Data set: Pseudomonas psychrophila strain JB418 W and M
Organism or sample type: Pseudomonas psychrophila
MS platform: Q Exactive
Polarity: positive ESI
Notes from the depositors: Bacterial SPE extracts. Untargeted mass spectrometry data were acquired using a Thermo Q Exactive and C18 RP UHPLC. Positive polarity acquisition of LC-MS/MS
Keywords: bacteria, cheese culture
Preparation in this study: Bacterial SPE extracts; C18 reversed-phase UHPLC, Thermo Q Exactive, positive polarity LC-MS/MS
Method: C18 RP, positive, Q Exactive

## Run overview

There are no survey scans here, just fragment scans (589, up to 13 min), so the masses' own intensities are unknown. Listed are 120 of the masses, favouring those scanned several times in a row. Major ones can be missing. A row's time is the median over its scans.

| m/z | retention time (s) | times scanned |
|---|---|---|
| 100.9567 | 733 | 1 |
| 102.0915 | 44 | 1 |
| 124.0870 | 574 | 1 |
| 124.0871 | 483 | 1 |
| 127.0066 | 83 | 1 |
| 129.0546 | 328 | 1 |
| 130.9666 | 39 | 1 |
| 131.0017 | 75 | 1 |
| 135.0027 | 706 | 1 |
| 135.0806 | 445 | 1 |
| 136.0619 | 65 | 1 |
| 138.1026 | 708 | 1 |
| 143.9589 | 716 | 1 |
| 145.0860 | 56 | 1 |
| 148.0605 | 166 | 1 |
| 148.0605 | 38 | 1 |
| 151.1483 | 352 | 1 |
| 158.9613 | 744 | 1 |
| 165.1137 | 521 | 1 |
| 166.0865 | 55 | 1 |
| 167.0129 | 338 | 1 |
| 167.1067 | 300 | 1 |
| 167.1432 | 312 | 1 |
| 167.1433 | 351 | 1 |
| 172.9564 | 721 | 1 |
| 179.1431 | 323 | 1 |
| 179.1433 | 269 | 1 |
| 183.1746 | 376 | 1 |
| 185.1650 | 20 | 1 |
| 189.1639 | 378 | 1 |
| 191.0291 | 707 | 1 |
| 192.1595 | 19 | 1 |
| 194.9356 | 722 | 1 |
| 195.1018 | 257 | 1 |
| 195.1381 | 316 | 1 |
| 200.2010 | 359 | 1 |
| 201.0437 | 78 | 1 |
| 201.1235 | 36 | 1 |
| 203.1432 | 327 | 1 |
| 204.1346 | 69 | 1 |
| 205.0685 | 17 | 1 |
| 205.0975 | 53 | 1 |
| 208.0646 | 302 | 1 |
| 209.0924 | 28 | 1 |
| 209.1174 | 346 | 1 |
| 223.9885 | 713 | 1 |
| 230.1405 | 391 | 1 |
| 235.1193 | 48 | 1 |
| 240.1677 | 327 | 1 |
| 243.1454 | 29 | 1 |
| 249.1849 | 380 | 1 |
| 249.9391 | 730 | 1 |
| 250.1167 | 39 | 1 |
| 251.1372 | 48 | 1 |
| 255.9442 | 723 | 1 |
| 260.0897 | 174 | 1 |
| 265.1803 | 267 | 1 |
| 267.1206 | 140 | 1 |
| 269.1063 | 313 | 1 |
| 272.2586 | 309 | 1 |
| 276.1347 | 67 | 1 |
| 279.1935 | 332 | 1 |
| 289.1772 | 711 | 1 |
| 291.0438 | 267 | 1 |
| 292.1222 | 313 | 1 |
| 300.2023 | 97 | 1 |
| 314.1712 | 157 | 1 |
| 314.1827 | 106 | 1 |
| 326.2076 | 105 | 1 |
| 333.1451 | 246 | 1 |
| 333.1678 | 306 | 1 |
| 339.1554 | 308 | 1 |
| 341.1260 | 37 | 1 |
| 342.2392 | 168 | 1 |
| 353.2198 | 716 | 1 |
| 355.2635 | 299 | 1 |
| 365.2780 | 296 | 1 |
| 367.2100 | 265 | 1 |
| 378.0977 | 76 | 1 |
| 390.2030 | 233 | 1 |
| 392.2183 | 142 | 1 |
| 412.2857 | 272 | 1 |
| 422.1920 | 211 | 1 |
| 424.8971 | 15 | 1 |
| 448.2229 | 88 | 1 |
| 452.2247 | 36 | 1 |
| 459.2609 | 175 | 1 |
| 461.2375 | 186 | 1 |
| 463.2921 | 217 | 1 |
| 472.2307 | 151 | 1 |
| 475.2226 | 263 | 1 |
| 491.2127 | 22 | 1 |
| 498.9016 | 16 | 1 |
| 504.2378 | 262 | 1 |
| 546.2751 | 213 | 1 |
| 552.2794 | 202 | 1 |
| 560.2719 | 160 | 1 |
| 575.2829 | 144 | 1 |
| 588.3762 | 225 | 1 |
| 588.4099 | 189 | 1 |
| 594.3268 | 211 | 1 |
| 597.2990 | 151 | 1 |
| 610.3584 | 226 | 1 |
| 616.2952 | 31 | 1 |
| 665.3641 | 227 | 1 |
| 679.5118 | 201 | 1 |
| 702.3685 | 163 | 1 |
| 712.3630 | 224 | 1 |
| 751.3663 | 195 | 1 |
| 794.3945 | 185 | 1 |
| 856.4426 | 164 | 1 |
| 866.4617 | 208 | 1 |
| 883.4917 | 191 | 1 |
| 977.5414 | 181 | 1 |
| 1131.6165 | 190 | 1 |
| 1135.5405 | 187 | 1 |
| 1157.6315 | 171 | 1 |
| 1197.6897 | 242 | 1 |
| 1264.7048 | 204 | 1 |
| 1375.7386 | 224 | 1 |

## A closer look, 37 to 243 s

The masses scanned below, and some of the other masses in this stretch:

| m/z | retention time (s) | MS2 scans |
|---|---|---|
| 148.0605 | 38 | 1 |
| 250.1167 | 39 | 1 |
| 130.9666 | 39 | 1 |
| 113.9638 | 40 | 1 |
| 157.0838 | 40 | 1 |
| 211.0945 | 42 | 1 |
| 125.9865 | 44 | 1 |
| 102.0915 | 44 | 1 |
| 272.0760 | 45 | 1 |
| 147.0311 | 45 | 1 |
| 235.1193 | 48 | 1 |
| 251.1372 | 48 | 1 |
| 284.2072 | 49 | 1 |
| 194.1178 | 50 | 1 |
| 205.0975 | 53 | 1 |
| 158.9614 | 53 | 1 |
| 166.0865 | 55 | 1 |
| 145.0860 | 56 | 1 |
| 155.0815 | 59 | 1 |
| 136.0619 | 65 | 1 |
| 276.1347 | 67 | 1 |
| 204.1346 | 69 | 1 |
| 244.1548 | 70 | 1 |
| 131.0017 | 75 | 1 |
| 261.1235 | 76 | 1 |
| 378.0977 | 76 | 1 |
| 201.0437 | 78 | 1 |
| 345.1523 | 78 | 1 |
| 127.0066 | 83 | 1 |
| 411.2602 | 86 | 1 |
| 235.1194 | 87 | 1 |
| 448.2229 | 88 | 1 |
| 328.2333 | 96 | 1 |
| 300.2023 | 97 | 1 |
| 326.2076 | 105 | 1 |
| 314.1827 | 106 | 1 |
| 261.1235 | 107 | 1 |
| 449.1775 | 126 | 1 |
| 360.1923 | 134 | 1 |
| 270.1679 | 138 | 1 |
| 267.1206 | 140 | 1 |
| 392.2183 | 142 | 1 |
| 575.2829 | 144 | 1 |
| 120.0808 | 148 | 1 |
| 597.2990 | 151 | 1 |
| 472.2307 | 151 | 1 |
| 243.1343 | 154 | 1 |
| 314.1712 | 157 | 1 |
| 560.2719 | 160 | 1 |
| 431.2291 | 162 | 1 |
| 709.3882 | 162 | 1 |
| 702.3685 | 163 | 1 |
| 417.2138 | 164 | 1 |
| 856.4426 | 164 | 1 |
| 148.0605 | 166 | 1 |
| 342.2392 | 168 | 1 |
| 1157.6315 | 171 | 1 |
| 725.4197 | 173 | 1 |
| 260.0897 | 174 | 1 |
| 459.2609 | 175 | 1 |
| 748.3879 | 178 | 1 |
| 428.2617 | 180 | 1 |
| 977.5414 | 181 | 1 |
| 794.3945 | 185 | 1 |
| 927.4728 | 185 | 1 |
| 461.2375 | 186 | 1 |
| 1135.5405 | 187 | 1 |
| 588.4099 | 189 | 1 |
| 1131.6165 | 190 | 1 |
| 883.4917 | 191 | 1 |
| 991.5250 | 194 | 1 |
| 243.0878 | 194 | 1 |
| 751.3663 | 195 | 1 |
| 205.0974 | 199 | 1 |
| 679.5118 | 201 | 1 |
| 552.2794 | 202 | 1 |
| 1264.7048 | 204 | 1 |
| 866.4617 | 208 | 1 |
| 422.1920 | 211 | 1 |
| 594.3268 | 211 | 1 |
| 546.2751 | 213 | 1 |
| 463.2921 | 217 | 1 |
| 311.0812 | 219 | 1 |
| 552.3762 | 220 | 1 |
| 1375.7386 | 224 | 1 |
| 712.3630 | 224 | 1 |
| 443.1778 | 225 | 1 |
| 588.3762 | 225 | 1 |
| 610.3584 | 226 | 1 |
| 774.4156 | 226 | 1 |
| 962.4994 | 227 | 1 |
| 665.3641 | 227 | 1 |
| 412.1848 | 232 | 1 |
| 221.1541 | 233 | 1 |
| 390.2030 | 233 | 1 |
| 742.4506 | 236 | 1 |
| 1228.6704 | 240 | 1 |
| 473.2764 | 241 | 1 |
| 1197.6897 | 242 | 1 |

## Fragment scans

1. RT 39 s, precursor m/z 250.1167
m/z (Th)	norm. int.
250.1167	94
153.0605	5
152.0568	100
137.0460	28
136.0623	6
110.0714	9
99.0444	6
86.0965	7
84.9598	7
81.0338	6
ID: Composition C10H17N3NaO3+; not identified further. Another ion of the same compound would help confirm this.

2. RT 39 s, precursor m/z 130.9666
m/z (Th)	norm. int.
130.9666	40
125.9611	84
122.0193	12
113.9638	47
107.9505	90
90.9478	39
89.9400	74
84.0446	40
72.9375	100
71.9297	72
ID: Reads as iron adduct ion (FeC2H5NO2+).

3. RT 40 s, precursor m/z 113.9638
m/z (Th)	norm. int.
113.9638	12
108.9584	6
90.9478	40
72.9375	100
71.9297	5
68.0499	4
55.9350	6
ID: Reads as inorganic or metal-containing ion.

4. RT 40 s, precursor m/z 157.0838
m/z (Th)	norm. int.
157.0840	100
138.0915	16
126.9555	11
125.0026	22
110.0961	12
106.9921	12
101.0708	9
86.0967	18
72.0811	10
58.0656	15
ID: By mass alone: 101.0708 C4H9N2O+. Formula: undetermined. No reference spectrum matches.

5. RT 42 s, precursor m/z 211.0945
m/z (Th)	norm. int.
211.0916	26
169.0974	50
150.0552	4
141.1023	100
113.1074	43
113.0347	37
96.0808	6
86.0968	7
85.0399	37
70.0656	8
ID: Best ion formula, uncertain: C9H16NaO4+. Another ion of the same compound would help confirm this. Some main peaks are unassigned, so the spectrum may be mixed.

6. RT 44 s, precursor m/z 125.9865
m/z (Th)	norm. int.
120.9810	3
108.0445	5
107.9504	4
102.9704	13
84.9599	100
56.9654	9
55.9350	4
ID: Reads as calcium adduct ion (CaC3H4NO2+).

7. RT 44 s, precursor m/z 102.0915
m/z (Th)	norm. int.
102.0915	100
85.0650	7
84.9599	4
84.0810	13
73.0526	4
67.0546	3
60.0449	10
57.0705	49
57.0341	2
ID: Composition C5H12NO+; not identified further.

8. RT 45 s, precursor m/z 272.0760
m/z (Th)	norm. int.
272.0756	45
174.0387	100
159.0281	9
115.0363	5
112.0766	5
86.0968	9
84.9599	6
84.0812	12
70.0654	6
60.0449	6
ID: Best ion formula, uncertain: C10H11N5NaO3+.
Candidates for C10H11N5O3 [M+Na]+, with the chance of each: 0.18 Nc1nc2c(ncn2C2C=CC(CO)O2)c(=O)[nH]1 | 0.04 4-oxo-N-(6-oxo-1,7-dihydropurin-2-yl)pentanamide, CC(=O)CCC(=O)Nc1nc2nc[nH]c2c(=O)[nH]1 | 0.78 something else

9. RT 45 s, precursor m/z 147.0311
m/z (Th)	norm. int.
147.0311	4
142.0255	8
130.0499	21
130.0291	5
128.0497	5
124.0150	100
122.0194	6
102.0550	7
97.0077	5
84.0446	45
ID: By mass alone: 84.0446 C4H6NO+. Often a marker: 84.0446 (glutamate or glutamine fragment); isomers are possible. Formula: undetermined. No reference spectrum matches.

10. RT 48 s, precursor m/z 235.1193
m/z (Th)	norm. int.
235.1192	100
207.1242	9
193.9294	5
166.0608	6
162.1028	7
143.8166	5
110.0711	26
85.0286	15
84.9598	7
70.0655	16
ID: Mass differences fit CO to 207.1242. [M+H]+ of C11H14N4O2; best candidate, uncertain: Cyclo(his-pro), O=C1C(Cc2cnc[nH]2)N=C(O)C2CCCN12. Likely class: Carboxylic acids and derivatives.
Candidates, with the chance of each: 0.66 Cyclo(his-pro), O=C1C(Cc2cnc[nH]2)N=C(O)C2CCCN12 as [M+H]+ | 0.04 Histidylproline, NC(Cc1c[nH]cn1)C(=O)N1CCCC1C(=O)O as [M+H-H2O]+ | 0.30 something else

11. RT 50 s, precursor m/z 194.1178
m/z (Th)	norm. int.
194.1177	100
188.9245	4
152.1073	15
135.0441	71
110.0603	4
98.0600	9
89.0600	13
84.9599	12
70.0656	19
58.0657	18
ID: Composition C11H16NO2+; not identified further.
Candidates for C11H16NO2 [M]+, with the chance of each: 0.09 (4-carboxyphenyl)methyl-trimethylazanium, C[N+](C)(C)Cc1ccc(C(=O)O)cc1 | 0.05 (3-carboxyphenyl)methyl-trimethylazanium, C[N+](C)(C)Cc1cccc(C(=O)O)c1 | 0.04 C[N+](C)(C)Cc1ccccc1C(=O)O (in silico) | 0.82 something else

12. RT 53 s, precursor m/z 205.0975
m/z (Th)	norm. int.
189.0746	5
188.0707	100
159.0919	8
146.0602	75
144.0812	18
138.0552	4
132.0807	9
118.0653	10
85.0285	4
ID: Putatively Tryptophan (C11H12N2O2, [M+H]+): NC(Cc1c[nH]c2ccccc12)C(=O)O The isomer O=C(O)CNCc1c[nH]c2ccccc12 fits about as well.

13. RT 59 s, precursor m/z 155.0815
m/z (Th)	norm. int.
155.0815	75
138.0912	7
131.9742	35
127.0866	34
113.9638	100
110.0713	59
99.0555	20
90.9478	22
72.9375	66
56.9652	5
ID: Mass differences fit CO to 127.0866. Best ion formula, uncertain: C7H11N2O2+. Some main peaks are unassigned, so the spectrum may be mixed.

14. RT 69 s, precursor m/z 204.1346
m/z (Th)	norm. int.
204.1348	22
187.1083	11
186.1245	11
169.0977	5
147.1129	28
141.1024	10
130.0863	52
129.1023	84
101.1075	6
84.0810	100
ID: Level 3: related to the [M+H]+ ion of N2-Formyl Lysine, NCCCCC(N=CO)C(=O)O, with +CH3N (+29.0265 Da). That gives C8H17N3O3 ([M+H]+).

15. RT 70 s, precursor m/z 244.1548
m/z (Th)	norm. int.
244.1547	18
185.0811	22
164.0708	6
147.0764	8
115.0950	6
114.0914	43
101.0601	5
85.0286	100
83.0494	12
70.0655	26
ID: [M+H]+ of CAR 5:1, C12H21NO4 (rule-based lipid annotation).

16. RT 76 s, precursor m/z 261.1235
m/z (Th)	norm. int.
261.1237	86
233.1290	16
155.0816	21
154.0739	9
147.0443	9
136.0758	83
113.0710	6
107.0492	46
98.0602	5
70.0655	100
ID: Neutral formula C14H16N2O3 ([M+H]+); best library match cyclo(tyrosyl-prolyl), SMILES O=C1C(Cc2ccc(O)cc2)N=C(O)C2CCCN12.

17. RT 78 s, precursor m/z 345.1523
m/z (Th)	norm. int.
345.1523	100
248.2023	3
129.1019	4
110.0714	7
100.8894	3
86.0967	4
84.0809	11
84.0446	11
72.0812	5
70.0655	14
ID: By mass alone: 110.0714 C5H8N3+, 84.0809 C5H10N+, 84.0446 C4H6NO+, 72.0812 C4H10N+, 70.0655 C4H8N+. Often a marker: 110.0714 (histidine immonium), 84.0809 (lysine or pipecolate immonium), 84.0446 (glutamate or glutamine fragment); isomers are possible. Tentative formulas, best first: C12H21N6O6+, score 0.33. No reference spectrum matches.

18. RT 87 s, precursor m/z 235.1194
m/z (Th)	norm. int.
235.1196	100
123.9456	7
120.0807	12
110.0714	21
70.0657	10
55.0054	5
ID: Best structure, with high confidence: Cyclo(his-pro), O=C1C(Cc2cnc[nH]2)N=C(O)C2CCCN12 (C11H14N4O2, [M+H]+).
Candidates for C11H14N4O2 [M+H]+, with the chance of each: 0.96 Cyclo(his-pro), O=C1C(Cc2cnc[nH]2)N=C(O)C2CCCN12 | 0.04 something else

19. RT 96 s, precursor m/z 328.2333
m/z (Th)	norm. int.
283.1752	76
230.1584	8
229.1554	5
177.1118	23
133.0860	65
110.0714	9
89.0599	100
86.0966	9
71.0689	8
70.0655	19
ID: Mass differences fit C2H7N to 283.1752. [M+NH4]+ of C14H30O7; best candidate, uncertain: CCOCCOCCOCCOCCOCCOCCO.
Candidates for C14H30O7 [M+NH4]+, with the chance of each: 0.61 CCOCCOCCOCCOCCOCCOCCO | 0.39 something else

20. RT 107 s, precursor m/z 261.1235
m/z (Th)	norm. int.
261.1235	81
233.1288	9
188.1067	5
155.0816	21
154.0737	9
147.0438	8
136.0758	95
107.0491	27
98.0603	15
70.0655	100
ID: [M+H]+, C14H16N2O3, C1CC2C(O)=NC(Cc3ccc(O)cc3)C(=O)N2C1, cyclo(tyrosyl-prolyl) [level 2]

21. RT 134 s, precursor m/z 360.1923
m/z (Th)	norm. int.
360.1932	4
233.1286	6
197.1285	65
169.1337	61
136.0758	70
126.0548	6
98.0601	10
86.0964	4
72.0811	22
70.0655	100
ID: Ion C19H26N3O4+, likely [M+H]+ of C19H25N3O4; structure open. Likely class: Carboxylic acids and derivatives.
Candidates for C19H25N3O4 [M+H]+, with the chance of each: 0.16 CC(C)C1NC(=O)C2CCCN2C(=O)C(Cc2ccc(O)cc2)NC1=O (in silico) | 0.84 something else

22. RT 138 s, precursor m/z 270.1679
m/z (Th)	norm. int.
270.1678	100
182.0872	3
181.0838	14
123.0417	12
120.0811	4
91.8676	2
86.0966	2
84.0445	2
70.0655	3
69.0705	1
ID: Ion C12H25NNaO4+, likely [M+Na]+ of C12H25NO4; structure open. Another ion of the same compound would help confirm this.

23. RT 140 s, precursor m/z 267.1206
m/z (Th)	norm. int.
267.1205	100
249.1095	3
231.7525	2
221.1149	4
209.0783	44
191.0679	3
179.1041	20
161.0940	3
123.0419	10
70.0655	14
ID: By mass alone: 70.0655 C4H8N+. Often a marker: 70.0655 (proline immonium); isomers are possible. Formula: undetermined. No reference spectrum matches.

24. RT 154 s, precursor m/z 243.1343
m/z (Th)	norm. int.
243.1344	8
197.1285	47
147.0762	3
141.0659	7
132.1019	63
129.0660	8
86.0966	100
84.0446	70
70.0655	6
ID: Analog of Pyroglutamylvaline (CC(C)C(NC(=O)C1CCC(=O)N1)C(=O)O); mass difference +14.0157, +CH2. That gives C11H18N2O4 ([M+H]+). Most simply one more CH2 (methylated form or homolog), position undetermined. The link is tentative.

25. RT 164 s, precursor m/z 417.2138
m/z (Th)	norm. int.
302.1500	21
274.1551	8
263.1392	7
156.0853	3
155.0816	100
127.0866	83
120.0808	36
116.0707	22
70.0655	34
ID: Ion C21H29N4O5+, likely [M+H]+ of C21H28N4O5; structure open.
Candidates for C21H28N4O5 [M+H]+, with the chance of each: 0.21 NCC(=O)N1CCCC1C(=O)NC(Cc1ccccc1)C(=O)N1CCCC1C(=O)O (in silico) | 0.79 something else

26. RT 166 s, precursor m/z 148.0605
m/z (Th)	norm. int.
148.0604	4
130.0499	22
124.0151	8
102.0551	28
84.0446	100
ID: [M+H]+ of glutamic acid (C5H9NO4); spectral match. NC(CCC(=O)O)C(=O)O

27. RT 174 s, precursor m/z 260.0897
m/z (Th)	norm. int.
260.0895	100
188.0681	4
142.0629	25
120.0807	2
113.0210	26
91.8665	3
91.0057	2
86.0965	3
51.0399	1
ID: Best structure, with high confidence: N-lactoyl-phenylalanine, CC(O)C(=O)NC(Cc1ccccc1)C(=O)O (C12H15NO4, [M+Na]+).
Candidates for C12H15NO4 [M+Na]+, with the chance of each: 0.93 N-lactoyl-phenylalanine, CC(O)C(=O)NC(Cc1ccccc1)C(=O)O | 0.07 something else

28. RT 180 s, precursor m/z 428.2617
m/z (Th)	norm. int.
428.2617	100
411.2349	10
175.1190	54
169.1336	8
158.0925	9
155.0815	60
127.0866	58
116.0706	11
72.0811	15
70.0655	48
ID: Ion C18H34N7O5+, likely [M+H]+ of C18H33N7O5; structure open.

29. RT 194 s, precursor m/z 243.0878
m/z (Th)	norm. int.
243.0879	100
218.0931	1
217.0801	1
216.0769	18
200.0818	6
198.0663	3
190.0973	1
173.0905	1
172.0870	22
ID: [M+H]+, C12H10N4O2, c1(C)cc2nc3[nH]c(=O)[nH]c(=O)c3nc2cc1C, lumichrome [level 2]

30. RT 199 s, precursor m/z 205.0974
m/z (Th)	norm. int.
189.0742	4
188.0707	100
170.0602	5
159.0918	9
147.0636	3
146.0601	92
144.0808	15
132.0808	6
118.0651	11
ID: Tryptophan, C11H12N2O2, [M+H]+, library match (level 2). SMILES NC(Cc1c[nH]c2ccccc12)C(=O)O The isomer O=C(O)CNCc1c[nH]c2ccccc12 fits about as well.

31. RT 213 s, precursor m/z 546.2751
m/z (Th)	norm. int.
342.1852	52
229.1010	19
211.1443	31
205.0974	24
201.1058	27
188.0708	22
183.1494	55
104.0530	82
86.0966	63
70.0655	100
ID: Ion C27H40N5O5S+, likely [M+H]+ of C27H39N5O5S; structure open.
Candidates for C27H39N5O5S [M+H]+, with the chance of each: 0.08 CSCCC(N)C(=O)N1CCCC1C(=O)NC(CC(C)C)C(=O)NC(Cc1c[nH]c2ccccc12)C(=O)O (in silico) | 0.06 CCC(C)C(NC(=O)C1CCCN1C(=O)C(N)CCSC)C(=O)NC(Cc1c[nH]c2ccccc12)C(=O)O (in silico) | 0.86 something else

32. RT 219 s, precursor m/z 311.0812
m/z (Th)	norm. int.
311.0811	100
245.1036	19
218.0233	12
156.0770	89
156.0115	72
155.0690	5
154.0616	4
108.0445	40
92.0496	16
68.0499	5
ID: Neutral formula C12H14N4O4S ([M+H]+); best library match Sulfadimethoxine, SMILES COc1cc(NS(=O)(=O)c2ccc(N)cc2)nc(OC)n1. The spectrum does not separate it from Sulfadoxine (COc1ncnc(NS(=O)(=O)c2ccc(N)cc2)c1OC).

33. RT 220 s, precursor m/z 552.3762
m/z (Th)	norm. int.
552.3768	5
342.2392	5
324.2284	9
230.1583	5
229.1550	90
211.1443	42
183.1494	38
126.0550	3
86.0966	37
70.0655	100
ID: Ion C28H50N5O6+, likely [M+H]+ of C28H49N5O6; structure open.
Candidates for C28H49N5O6 [M+H]+, with the chance of each: 0.22 CC(C)CC(N)C(=O)N1CCCC1C(=O)NC(CC(C)C)C(=O)N1CCCC1C(=O)NC(CC(C)C)C(=O)O | 0.14 CCC(C)C(N)C(=O)N1CCCC1C(=O)NC(C(=O)N1CCCC1C(=O)NC(C(=O)O)C(C)CC)C(C)CC (in silico) | 0.64 something else

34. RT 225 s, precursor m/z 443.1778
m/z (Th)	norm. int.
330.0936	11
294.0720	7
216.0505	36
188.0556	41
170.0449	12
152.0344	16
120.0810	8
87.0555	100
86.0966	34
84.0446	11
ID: Best ion formula, uncertain: C18H27N4O9+.

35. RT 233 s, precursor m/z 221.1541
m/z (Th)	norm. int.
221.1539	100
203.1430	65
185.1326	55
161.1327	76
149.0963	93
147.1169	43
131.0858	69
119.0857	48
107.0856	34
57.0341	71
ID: Composition C14H21O2+; not identified further.

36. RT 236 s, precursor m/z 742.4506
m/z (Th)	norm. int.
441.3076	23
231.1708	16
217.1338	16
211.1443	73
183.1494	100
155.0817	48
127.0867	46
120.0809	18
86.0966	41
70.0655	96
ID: Ion C38H60N7O8+, likely [M+H]+ of C38H59N7O8; structure open. Likely class: Polypeptides.
Candidates for C38H59N7O8 [M+H]+, with the chance of each: 0.48 CCC(C)C(NC(=O)C(NC(=O)C1CCCN1C(=O)C(Cc1ccccc1)NC(=O)C1CCCN1C(=O)CN)C(C)CC)C(=O)NC(C(=O)O)C(C)C | 0.12 CCC(C)C(NC(=O)C1CCCN1C(=O)C(Cc1ccccc1)NC(=O)C1CCCN1C(=O)CN)C(=O)NC(CC(C)C)C(=O)NC(C(=O)O)C(C)C | 0.40 something else

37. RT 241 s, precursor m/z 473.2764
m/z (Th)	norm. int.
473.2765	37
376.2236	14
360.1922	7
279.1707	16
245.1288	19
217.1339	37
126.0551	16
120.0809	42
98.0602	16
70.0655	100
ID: Ion C25H37N4O5+, likely [M+H]+ of C25H36N4O5; structure open.
Candidates for C25H36N4O5 [M+H]+, with the chance of each: 0.16 CC(C)CC(NC(=O)C(Cc1ccccc1)NC(=O)C1CCCN1C(=O)C1CCCN1)C(=O)O (in silico) | 0.07 CCC(C)C(NC(=O)C(Cc1ccccc1)NC(=O)C1CCCN1C(=O)C1CCCN1)C(=O)O (in silico) | 0.77 something else

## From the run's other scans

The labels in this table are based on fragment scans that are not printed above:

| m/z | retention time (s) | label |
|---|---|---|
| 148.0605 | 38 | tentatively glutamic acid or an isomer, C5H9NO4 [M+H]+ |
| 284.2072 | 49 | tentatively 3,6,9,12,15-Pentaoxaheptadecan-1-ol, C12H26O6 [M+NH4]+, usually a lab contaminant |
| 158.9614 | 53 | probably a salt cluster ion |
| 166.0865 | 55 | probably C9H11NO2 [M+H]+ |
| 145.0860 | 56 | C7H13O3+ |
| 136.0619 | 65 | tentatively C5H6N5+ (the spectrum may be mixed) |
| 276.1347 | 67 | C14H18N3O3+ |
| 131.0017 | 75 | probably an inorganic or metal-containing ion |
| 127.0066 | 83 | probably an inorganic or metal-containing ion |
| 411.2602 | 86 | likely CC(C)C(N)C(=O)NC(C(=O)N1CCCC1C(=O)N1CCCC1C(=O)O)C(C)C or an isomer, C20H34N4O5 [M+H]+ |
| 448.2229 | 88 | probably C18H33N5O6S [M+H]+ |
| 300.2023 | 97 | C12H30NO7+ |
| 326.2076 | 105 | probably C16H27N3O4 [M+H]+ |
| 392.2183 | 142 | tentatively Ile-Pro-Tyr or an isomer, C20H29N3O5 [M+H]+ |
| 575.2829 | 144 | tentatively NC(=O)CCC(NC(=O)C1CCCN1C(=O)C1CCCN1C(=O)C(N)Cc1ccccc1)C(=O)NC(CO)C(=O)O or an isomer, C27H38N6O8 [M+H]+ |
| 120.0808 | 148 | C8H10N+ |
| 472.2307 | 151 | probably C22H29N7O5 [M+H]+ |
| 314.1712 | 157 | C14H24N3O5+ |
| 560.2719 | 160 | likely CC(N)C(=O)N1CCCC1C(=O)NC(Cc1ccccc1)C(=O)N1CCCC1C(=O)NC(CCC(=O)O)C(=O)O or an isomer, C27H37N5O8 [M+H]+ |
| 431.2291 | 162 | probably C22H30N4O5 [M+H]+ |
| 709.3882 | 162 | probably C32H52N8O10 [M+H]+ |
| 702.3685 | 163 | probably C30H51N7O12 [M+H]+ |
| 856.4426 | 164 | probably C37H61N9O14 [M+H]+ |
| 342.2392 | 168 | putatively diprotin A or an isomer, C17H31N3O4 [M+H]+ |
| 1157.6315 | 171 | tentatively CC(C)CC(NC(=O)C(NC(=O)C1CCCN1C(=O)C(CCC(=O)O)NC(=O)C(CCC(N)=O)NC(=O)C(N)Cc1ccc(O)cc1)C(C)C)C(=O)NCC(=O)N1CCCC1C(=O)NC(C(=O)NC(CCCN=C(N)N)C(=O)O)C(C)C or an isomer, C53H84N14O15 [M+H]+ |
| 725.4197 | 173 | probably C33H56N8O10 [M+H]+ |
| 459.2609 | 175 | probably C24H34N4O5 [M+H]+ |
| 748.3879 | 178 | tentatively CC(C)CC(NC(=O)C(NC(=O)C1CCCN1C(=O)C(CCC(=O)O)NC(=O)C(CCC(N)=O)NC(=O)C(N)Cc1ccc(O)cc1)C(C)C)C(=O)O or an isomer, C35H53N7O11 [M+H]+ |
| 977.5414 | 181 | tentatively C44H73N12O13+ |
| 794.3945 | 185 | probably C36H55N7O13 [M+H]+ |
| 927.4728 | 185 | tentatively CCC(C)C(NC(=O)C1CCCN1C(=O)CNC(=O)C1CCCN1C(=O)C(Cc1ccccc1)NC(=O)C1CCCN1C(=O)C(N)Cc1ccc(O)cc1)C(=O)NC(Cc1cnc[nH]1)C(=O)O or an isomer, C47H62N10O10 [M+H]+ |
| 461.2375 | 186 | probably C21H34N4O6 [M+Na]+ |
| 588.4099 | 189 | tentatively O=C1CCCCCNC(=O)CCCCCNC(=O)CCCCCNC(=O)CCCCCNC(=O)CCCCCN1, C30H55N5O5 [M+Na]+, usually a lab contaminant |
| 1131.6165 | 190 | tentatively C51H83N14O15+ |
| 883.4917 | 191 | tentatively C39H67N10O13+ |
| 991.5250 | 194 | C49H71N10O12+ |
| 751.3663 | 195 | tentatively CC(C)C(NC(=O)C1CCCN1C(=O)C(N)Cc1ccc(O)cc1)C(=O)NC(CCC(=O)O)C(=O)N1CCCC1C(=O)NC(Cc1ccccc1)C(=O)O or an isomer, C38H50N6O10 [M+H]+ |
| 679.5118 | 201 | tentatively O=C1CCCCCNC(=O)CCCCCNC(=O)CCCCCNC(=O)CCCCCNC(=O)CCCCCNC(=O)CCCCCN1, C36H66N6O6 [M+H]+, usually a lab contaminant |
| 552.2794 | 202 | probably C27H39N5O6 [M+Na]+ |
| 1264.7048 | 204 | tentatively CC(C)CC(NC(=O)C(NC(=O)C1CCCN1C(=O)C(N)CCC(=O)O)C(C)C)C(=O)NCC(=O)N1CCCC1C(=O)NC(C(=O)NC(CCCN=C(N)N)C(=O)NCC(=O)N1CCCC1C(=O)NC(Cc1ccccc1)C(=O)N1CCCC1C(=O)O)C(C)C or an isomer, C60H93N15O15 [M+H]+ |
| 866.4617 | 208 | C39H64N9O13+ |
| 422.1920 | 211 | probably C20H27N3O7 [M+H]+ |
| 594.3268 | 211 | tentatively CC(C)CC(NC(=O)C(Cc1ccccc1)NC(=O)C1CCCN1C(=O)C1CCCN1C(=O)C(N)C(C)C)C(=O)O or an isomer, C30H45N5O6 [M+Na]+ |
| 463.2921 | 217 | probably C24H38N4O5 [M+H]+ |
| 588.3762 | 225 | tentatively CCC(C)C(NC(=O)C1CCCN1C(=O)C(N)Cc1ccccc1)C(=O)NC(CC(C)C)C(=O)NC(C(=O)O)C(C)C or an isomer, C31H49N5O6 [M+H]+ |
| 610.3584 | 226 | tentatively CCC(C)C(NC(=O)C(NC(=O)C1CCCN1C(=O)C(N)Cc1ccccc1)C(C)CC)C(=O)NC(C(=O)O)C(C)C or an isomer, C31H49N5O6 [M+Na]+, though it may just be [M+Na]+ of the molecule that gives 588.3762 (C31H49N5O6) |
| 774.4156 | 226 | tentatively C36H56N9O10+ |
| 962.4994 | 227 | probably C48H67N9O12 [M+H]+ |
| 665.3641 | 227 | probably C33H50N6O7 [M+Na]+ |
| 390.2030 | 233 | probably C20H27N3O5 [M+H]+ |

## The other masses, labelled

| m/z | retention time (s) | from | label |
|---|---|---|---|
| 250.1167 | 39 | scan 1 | probably C10H17N3NaO3+ |
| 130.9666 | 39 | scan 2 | probably an iron adduct ion |
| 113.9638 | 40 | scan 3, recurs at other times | probably an inorganic or metal-containing ion (perhaps background, or a peak's tail) |
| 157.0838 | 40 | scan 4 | unassigned |
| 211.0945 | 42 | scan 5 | tentatively C9H16NaO4+ (the spectrum may be mixed) |
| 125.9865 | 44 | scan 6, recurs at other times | probably a calcium adduct ion (perhaps background, or a peak's tail) |
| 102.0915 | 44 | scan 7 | C5H12NO+ |
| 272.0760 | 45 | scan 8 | tentatively C10H11N5NaO3+ |
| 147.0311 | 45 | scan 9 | unassigned |
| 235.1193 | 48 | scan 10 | tentatively Cyclo(his-pro), C11H14N4O2 [M+H]+ |
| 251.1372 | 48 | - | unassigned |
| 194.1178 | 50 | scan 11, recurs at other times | C11H16NO2+ (perhaps background, or a peak's tail) |
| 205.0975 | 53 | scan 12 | putatively Tryptophan or an isomer, C11H12N2O2 [M+H]+ |
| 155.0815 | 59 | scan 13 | tentatively C7H11N2O2+ (the spectrum may be mixed) |
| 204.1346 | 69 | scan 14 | probably C8H17N3O3 [M+H]+ |
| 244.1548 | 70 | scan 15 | CAR 5:1, C12H21NO4 [M+H]+ |
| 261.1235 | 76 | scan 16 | putatively cyclo(tyrosyl-prolyl), C14H16N2O3 [M+H]+ |
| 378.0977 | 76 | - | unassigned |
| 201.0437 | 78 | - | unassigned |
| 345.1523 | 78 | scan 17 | unassigned |
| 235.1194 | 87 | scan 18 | Cyclo(his-pro), C11H14N4O2 [M+H]+ |
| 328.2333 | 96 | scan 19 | tentatively CCOCCOCCOCCOCCOCCOCCO, C14H30O7 [M+NH4]+, usually a lab contaminant |
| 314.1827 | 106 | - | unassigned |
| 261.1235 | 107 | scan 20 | putatively cyclo(tyrosyl-prolyl), C14H16N2O3 [M+H]+ |
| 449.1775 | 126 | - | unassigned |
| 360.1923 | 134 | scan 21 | probably C19H25N3O4 [M+H]+ |
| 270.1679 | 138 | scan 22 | probably C12H25NO4 [M+Na]+ |
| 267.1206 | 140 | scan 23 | unassigned |
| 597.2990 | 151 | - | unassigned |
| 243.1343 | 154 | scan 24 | probably C11H18N2O4 [M+H]+ |
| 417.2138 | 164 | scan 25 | probably C21H28N4O5 [M+H]+ |
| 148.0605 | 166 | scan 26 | putatively glutamic acid, C5H9NO4 [M+H]+ |
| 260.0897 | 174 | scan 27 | N-lactoyl-phenylalanine, C12H15NO4 [M+Na]+ |
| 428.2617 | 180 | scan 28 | probably C18H33N7O5 [M+H]+ |
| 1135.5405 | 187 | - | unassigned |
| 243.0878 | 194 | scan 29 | putatively lumichrome, C12H10N4O2 [M+H]+ |
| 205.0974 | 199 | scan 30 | putatively Tryptophan or an isomer, C11H12N2O2 [M+H]+ |
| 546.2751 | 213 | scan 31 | probably C27H39N5O5S [M+H]+ |
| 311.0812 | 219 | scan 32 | putatively Sulfadimethoxine or an isomer, C12H14N4O4S [M+H]+, often an added standard |
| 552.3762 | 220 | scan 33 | probably C28H49N5O6 [M+H]+ |
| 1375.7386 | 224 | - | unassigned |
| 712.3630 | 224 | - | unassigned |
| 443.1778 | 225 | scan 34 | tentatively C18H27N4O9+ |
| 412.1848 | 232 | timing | probably [M+Na]+ of the molecule that gives 390.2030 (C20H27N3O5) |
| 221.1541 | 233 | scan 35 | C14H21O2+ |
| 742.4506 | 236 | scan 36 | probably C38H59N7O8 [M+H]+ |
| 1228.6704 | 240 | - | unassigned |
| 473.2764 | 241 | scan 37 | probably C25H36N4O5 [M+H]+ |
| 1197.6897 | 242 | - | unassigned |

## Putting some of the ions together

- At 233 s, 2 masses probably come from one molecule, C20H27N3O5: 390.2030 [M+H]+ and 412.1848 [M+Na]+.